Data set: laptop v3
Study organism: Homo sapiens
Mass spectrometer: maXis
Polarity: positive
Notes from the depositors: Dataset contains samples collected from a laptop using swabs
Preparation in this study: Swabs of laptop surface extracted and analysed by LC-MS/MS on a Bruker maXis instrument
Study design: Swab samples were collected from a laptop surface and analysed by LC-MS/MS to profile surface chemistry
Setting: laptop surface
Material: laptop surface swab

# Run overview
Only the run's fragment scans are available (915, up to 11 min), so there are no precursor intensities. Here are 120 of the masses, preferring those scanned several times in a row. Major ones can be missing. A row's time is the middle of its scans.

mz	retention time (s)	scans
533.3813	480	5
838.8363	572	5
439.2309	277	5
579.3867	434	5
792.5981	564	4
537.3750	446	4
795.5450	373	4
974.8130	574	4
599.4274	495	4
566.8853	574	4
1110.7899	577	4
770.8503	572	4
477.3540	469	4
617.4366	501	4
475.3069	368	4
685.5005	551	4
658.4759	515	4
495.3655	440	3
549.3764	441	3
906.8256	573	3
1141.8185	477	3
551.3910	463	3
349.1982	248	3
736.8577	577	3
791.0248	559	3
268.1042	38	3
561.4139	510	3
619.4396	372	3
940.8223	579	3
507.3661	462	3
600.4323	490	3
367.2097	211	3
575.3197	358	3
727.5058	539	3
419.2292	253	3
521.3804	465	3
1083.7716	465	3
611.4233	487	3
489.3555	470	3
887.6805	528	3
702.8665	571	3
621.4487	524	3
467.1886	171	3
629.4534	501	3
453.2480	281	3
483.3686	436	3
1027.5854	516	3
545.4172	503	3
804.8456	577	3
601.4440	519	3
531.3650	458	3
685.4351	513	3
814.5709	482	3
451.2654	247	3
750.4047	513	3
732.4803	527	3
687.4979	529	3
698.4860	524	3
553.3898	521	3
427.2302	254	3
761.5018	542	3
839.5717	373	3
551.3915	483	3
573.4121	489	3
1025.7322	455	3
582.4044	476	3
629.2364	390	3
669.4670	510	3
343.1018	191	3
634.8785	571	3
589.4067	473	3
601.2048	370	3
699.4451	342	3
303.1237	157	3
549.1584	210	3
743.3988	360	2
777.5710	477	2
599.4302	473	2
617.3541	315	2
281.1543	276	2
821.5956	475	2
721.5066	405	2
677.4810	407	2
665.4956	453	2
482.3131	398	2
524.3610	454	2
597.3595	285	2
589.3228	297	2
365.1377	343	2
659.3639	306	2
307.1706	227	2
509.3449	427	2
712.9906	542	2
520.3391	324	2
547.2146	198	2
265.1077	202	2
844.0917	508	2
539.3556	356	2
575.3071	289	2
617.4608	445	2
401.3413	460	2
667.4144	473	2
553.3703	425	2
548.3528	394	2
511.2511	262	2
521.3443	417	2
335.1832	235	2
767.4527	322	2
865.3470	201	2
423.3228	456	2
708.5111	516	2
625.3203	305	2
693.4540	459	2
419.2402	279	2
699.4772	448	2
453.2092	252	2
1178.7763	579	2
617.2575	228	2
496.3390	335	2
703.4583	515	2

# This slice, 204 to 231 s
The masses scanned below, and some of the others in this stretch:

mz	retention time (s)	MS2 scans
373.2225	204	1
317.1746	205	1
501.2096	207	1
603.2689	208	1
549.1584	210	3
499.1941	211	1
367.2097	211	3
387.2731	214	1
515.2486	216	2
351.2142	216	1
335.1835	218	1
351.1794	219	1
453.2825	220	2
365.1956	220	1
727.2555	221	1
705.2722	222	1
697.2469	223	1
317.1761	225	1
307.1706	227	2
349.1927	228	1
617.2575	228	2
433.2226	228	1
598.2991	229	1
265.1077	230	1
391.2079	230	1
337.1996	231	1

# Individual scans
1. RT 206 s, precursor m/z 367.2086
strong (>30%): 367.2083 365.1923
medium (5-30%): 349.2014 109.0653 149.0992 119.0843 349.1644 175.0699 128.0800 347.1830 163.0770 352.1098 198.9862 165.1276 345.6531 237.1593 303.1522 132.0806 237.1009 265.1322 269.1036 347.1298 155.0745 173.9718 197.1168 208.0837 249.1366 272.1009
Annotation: Best ion formula, uncertain: C18H32NaO6+.

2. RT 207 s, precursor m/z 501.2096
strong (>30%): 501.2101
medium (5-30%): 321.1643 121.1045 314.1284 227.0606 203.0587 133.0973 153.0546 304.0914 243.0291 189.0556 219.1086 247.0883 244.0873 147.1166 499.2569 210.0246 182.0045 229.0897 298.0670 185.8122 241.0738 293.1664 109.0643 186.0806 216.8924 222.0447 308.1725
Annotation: Ion formula C25H34NaO9+; adduct and structure open. Another ion of the same compound would help confirm this.

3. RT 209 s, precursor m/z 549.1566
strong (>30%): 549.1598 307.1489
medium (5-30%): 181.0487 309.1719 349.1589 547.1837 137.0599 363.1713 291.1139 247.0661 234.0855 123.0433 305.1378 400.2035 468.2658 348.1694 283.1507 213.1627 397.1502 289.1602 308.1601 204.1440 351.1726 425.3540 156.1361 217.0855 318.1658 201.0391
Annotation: Best ion formula, uncertain: C24H30NaO13+. A better scan would help confirm this.
Peaks:
  549.1598 C24H30NaO13+ (precursor)
  397.1502 C19H25O9+
  348.1694 C21H25NaO3+•
  305.1378 C17H21O5+
  283.1507 C13H24NaO5+
  247.0661 C6H15O10+
  234.0855 C11H15NaO4+•
  217.0855 C13H13O3+
  213.1627 C16H21+
  201.0391 C8H9O6+
  181.0487 C9H9O4+
  137.0599 C8H9O2+
  123.0433 C7H7O2+

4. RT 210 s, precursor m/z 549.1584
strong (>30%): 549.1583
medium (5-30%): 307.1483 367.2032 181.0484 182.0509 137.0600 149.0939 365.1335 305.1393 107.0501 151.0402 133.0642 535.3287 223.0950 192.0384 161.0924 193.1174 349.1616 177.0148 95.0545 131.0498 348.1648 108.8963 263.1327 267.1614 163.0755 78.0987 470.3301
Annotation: Best ion formula, uncertain: C24H30NaO13+. A better scan would help confirm this.

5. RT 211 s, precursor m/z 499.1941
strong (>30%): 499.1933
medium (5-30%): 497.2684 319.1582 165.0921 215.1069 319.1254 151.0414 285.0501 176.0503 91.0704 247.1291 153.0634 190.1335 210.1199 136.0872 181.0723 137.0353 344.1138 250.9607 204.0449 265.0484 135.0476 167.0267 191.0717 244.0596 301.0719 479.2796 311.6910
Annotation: Ion formula C25H32NaO9+; adduct and structure open. Another ion of the same compound would help confirm this.

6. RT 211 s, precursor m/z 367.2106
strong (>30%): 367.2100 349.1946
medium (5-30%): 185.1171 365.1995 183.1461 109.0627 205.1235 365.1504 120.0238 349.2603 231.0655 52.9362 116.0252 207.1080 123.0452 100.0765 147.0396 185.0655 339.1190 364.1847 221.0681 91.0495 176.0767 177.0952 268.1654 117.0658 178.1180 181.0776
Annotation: Best ion formula, uncertain: C18H32NaO6+. A better scan would help confirm this.

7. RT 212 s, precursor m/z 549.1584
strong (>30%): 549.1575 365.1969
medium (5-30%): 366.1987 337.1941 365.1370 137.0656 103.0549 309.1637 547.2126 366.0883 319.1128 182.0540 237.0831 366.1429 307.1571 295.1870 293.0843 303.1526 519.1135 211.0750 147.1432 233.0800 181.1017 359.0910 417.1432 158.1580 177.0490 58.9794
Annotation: Best ion formula, uncertain: C24H30NaO13+. A better scan would help confirm this.

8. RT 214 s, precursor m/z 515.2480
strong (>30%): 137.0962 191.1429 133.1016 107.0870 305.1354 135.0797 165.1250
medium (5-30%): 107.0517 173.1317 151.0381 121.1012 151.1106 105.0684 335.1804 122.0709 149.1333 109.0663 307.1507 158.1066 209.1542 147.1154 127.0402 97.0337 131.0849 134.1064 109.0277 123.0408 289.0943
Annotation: Ion formula C25H39O11+; adduct and structure open.

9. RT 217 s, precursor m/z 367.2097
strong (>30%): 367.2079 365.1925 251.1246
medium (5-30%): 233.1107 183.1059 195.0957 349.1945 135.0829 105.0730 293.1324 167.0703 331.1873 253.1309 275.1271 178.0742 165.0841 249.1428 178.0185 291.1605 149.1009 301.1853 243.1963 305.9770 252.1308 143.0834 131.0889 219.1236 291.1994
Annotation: Best ion formula, uncertain: C18H32NaO6+. A better scan would help confirm this.

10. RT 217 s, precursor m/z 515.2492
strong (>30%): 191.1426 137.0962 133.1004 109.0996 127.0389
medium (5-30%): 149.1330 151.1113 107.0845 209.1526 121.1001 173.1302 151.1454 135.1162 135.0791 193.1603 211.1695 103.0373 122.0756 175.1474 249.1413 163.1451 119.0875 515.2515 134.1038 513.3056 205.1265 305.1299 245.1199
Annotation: Ion formula C25H39O11+; adduct and structure open.
Peaks:
  515.2515 C25H39O11+ (precursor)
  211.1695 C13H23O2+
  209.1526 C13H21O2+
  191.1426 C13H19O+
  175.1474 C13H19+
  151.1113 C10H15O+
  149.1330 C11H17+
  137.0962 C9H13O+
  135.1162 C10H15+
  133.1004 C10H13+
  127.0389 C6H7O3+
  121.1001 C9H13+
  107.0845 C8H11+

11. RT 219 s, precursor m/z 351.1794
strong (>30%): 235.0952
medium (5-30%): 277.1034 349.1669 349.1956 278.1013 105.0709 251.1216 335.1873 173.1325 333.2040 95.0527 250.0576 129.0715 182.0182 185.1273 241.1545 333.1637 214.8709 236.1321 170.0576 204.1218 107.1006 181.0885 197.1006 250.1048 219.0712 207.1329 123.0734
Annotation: Best ion formula, uncertain: C19H27O6+.

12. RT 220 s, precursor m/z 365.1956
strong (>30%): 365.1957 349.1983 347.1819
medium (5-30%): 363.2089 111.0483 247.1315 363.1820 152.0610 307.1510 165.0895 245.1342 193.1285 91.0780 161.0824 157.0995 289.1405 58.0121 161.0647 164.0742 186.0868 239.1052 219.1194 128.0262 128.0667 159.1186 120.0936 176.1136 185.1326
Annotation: Best ion formula, uncertain: C20H29O6+. The call may need more than this one scan.

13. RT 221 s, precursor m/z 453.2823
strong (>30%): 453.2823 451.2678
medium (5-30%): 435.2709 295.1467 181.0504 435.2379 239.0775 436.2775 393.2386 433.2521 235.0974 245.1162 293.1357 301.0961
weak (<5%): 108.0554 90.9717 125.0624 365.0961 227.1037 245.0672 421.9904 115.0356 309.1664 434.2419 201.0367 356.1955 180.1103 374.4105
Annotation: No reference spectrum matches. Formula: undetermined. Losses from the precursor: H2O to 435.2709.

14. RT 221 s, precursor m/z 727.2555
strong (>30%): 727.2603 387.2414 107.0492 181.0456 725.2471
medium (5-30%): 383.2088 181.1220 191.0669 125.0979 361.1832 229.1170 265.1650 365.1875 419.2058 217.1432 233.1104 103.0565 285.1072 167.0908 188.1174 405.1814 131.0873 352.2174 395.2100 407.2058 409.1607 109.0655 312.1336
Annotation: C35H44NaO15+; most likely C35H44O15 as [M+Na]+. No structure assigned. Likely class: Lignan glycosides. Another ion of the same compound would help confirm this.
Peaks:
  727.2603 C35H44NaO15+ (precursor)
  409.1607 C22H26NaO6+
  405.1814 C27H26NaO2+
  383.2088 C20H31O7+
  265.1650 C12H25O6+
  217.1432 C11H21O4+
  191.0669 C9H12NaO3+
  181.1220 C11H17O2+
  167.0908 C6H15O5+
  109.0655 C7H9O+
  107.0492 C7H7O+

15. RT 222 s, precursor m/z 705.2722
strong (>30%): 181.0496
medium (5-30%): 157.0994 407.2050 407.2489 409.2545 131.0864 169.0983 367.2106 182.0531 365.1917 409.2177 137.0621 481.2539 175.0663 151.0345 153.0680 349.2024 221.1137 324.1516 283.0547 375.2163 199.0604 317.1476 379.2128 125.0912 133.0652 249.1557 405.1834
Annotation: Comes out with scan 14, and together they fit one molecule, C35H44O15, as [M+Na]+ there and [M+H]+ here. So this ion is probably C35H45O15+.
Structure candidates for C35H44O15 [M+H]+, most likely first:
  COc1cc(CC(CO)C(CO)Cc2ccc(OC3OC(COC(=O)c4cc(OC)c(O)c(OC)c4)C(O)C(O)C3O)c(OC)c2)ccc1O (in silico) (13%)
  other (87%)
Peaks:
  409.2545 C30H33O+
  407.2050 C22H31O7+
  379.2128 C21H31O6+
  375.2163 C22H31O5+
  367.2106 C20H31O6+
  365.1917 C27H25O+
  349.2024 C20H29O5+
  199.0604 C9H11O5+
  181.0496 C9H9O4+
  133.0652 C9H9O+
  131.0864 C10H11+

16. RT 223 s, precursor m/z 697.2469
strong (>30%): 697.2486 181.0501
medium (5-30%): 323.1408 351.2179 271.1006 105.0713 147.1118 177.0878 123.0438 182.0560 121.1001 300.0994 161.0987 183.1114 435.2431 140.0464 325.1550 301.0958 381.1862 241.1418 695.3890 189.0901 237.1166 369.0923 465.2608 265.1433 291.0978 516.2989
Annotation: Best ion formula, uncertain: C34H42NaO14+. Another ion of the same compound would help confirm this.
Peaks:
  697.2486 C34H42NaO14+ (precursor)
  351.2179 C20H31O5+
  325.1550 C22H22NaO+
  300.0994 C17H16O5+•
  291.0978 C17H16NaO3+
  271.1006 C9H19O9+
  265.1433 C15H21O4+
  189.0901 C12H13O2+
  181.0501 C9H9O4+
  177.0878 C9H14NaO2+
  140.0464 C7H8O3+•
  123.0438 C7H7O2+
  121.1001 C9H13+

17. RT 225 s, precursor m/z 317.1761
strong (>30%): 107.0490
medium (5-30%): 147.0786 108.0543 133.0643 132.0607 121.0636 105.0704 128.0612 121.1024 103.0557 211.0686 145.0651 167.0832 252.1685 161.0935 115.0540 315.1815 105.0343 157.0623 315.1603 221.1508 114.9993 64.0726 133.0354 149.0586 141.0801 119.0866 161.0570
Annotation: C19H25O4+; most likely C19H24O4 as [M+H]+. No structure assigned. A better scan would help confirm this.
Peaks:
  149.0586 C9H9O2+
  145.0651 C10H9O+
  133.0643 C9H9O+
  128.0612 C10H8+•
  115.0540 C9H7+
  107.0490 C7H7O+
  105.0704 C8H9+
  105.0343 C7H5O+

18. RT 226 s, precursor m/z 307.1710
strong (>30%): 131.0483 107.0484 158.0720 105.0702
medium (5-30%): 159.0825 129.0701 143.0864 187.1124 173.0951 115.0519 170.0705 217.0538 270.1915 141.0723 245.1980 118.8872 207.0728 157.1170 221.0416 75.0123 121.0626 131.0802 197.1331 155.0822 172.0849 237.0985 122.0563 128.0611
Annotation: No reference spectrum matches. Formula candidates: C21H23O2+ 0.35. Low-mass fragments fit 143.0864 C11H11+, 129.0701 C10H9+, 105.0702 C8H9+.

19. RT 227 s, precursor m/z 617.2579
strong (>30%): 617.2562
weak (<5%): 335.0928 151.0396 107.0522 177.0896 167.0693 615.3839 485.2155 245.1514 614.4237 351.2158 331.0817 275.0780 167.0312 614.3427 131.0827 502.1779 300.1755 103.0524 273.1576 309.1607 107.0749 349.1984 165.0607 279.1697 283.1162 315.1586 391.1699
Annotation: Best ion formula, uncertain: C30H42NaO12+.

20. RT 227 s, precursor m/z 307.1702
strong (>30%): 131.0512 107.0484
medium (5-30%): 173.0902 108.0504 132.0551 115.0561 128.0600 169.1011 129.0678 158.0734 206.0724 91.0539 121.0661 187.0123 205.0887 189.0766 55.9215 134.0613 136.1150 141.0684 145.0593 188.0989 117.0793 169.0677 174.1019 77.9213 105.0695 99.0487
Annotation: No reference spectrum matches. Formula: undetermined. Low-mass fragments fit 174.1019 C10H12N3+, 169.1011 C13H13+, 105.0695 C8H9+, 91.0539 C7H7+.

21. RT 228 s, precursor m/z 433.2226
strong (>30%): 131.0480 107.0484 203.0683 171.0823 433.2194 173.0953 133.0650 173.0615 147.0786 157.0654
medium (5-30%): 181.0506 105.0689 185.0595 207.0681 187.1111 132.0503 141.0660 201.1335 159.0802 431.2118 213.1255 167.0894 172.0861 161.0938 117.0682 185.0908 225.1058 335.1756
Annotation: Ion formula C24H33O7+; adduct and structure open.

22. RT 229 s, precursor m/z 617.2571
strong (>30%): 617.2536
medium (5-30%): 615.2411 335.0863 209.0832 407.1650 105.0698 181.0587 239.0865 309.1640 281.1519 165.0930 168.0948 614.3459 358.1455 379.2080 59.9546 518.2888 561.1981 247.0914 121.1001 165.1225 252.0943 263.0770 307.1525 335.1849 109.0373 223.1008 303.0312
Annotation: Best ion formula, uncertain: C30H42NaO12+.

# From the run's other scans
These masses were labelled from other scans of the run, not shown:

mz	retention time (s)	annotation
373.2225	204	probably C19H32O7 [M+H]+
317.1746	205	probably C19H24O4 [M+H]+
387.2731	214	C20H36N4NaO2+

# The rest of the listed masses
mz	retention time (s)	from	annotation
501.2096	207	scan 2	probably C25H34NaO9+
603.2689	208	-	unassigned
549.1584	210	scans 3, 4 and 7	tentatively C24H30NaO13+
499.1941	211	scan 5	probably C25H32NaO9+
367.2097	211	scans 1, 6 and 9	tentatively C18H32NaO6+
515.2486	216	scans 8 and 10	probably C25H39O11+
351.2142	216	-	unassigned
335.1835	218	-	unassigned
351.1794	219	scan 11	tentatively C19H27O6+
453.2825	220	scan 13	unassigned
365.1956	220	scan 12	tentatively C20H29O6+
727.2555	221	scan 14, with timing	probably [M+Na]+ of the molecule that gives 705.2722 (C35H44O15)
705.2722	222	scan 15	probably C35H44O15 [M+H]+
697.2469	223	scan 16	tentatively C34H42NaO14+
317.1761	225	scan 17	probably C19H24O4 [M+H]+
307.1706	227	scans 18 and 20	unassigned
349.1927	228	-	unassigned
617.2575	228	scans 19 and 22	tentatively C30H42NaO12+
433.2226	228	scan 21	probably C24H33O7+
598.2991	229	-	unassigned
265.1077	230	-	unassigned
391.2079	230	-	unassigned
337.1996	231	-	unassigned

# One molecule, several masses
- At 222 s, 2 masses probably come from one molecule, C35H44O15: 705.2722 [M+H]+ and 727.2555 [M+Na]+.